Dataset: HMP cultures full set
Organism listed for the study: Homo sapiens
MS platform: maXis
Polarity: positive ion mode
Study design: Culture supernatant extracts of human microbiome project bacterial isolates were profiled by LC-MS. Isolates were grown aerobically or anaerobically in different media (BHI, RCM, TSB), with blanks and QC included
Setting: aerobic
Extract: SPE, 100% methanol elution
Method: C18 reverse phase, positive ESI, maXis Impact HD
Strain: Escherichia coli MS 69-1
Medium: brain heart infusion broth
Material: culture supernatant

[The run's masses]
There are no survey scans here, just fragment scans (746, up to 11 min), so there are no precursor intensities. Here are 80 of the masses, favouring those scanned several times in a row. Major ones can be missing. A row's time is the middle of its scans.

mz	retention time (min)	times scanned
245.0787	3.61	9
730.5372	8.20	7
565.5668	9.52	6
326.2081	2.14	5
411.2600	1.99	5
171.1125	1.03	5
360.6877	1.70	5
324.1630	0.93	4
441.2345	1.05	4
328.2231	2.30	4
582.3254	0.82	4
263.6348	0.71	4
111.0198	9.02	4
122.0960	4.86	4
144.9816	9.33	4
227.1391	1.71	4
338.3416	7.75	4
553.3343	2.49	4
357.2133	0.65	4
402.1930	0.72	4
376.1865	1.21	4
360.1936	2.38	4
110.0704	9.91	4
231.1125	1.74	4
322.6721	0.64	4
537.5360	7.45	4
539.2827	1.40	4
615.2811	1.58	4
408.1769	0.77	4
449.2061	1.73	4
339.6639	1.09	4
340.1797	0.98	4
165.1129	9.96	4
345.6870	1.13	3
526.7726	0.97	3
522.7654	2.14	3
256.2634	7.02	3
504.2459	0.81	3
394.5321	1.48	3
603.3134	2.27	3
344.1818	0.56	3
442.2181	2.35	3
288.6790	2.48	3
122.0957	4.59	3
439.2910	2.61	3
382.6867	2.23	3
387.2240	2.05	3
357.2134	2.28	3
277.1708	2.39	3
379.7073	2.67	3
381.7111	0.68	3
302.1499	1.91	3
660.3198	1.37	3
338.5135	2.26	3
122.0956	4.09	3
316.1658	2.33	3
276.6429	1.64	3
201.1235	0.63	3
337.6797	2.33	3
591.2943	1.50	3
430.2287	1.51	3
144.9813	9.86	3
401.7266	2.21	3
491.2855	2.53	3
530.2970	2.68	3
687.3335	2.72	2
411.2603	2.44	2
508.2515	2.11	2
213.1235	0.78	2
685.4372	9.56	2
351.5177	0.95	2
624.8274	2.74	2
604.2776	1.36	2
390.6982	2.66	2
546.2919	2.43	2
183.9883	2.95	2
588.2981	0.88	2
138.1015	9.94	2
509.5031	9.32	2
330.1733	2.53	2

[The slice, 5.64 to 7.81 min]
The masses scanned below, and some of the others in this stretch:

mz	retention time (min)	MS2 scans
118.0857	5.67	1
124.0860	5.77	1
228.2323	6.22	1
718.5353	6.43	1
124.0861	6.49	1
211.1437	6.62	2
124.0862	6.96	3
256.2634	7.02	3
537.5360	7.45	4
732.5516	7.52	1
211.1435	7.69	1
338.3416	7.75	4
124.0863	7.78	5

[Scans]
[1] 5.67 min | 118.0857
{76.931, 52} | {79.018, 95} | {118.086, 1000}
Composition C5H12NO2+; not identified further. This scan alone may not settle the call.

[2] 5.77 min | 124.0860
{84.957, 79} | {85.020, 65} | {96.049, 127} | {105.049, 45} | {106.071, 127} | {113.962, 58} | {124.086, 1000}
Best ion formula, uncertain: C6H10N3+. This scan alone may not settle the call.

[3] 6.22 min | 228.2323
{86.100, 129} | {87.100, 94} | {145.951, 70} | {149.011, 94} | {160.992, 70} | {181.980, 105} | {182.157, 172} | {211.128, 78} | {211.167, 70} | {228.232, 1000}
Best ion formula, uncertain: C14H30NO+. This scan alone may not settle the call.

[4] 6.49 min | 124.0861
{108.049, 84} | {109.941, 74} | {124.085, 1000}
Best ion formula, uncertain: C6H10N3+. This scan alone may not settle the call.

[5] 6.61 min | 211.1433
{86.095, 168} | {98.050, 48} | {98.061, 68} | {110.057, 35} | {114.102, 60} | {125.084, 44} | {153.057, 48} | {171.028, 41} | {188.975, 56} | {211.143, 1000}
Composition C11H19N2O2+; not identified further. This scan alone may not settle the call.

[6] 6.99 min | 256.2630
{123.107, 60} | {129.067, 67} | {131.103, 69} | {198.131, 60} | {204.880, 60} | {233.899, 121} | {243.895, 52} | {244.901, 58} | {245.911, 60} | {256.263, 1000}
Composition C16H34NO+; not identified further. This scan alone may not settle the call.

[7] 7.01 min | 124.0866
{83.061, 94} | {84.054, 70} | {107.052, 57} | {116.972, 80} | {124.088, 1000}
Composition C6H10N3+; not identified further. This scan alone may not settle the call.

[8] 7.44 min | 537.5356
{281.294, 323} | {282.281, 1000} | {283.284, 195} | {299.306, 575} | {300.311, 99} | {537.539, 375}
Composition C34H69N2O2+; not identified further. This scan alone may not settle the call.

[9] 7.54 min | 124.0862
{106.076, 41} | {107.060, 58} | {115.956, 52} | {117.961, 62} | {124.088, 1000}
Likely formula C6H9N3 ([M+H]+, ion C6H10N3+).

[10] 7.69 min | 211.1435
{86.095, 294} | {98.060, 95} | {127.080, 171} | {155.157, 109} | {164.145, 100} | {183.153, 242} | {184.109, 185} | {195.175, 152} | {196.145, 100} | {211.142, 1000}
Likely formula C11H18N2O2 ([M+H]+, ion C11H19N2O2+).

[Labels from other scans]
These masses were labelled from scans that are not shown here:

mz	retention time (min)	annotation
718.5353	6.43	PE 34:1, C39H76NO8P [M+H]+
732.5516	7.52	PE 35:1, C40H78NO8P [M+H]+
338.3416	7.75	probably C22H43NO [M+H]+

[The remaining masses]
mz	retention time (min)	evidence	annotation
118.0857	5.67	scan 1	probably C5H12NO2+
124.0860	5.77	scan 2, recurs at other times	tentatively C6H10N3+ (perhaps background, or a peak's tail)
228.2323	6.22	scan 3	tentatively C14H30NO+
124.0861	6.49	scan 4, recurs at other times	tentatively C6H10N3+ (perhaps background, or a peak's tail)
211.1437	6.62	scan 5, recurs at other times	probably C11H19N2O2+ (perhaps background, or a peak's tail)
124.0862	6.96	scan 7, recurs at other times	probably C6H10N3+ (perhaps background, or a peak's tail)
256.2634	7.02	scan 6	probably C16H34NO+
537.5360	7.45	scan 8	probably C34H69N2O2+
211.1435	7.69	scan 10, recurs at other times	probably C11H18N2O2 [M+H]+ (perhaps background, or a peak's tail)
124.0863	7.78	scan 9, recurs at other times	probably C6H9N3 [M+H]+ (perhaps background, or a peak's tail)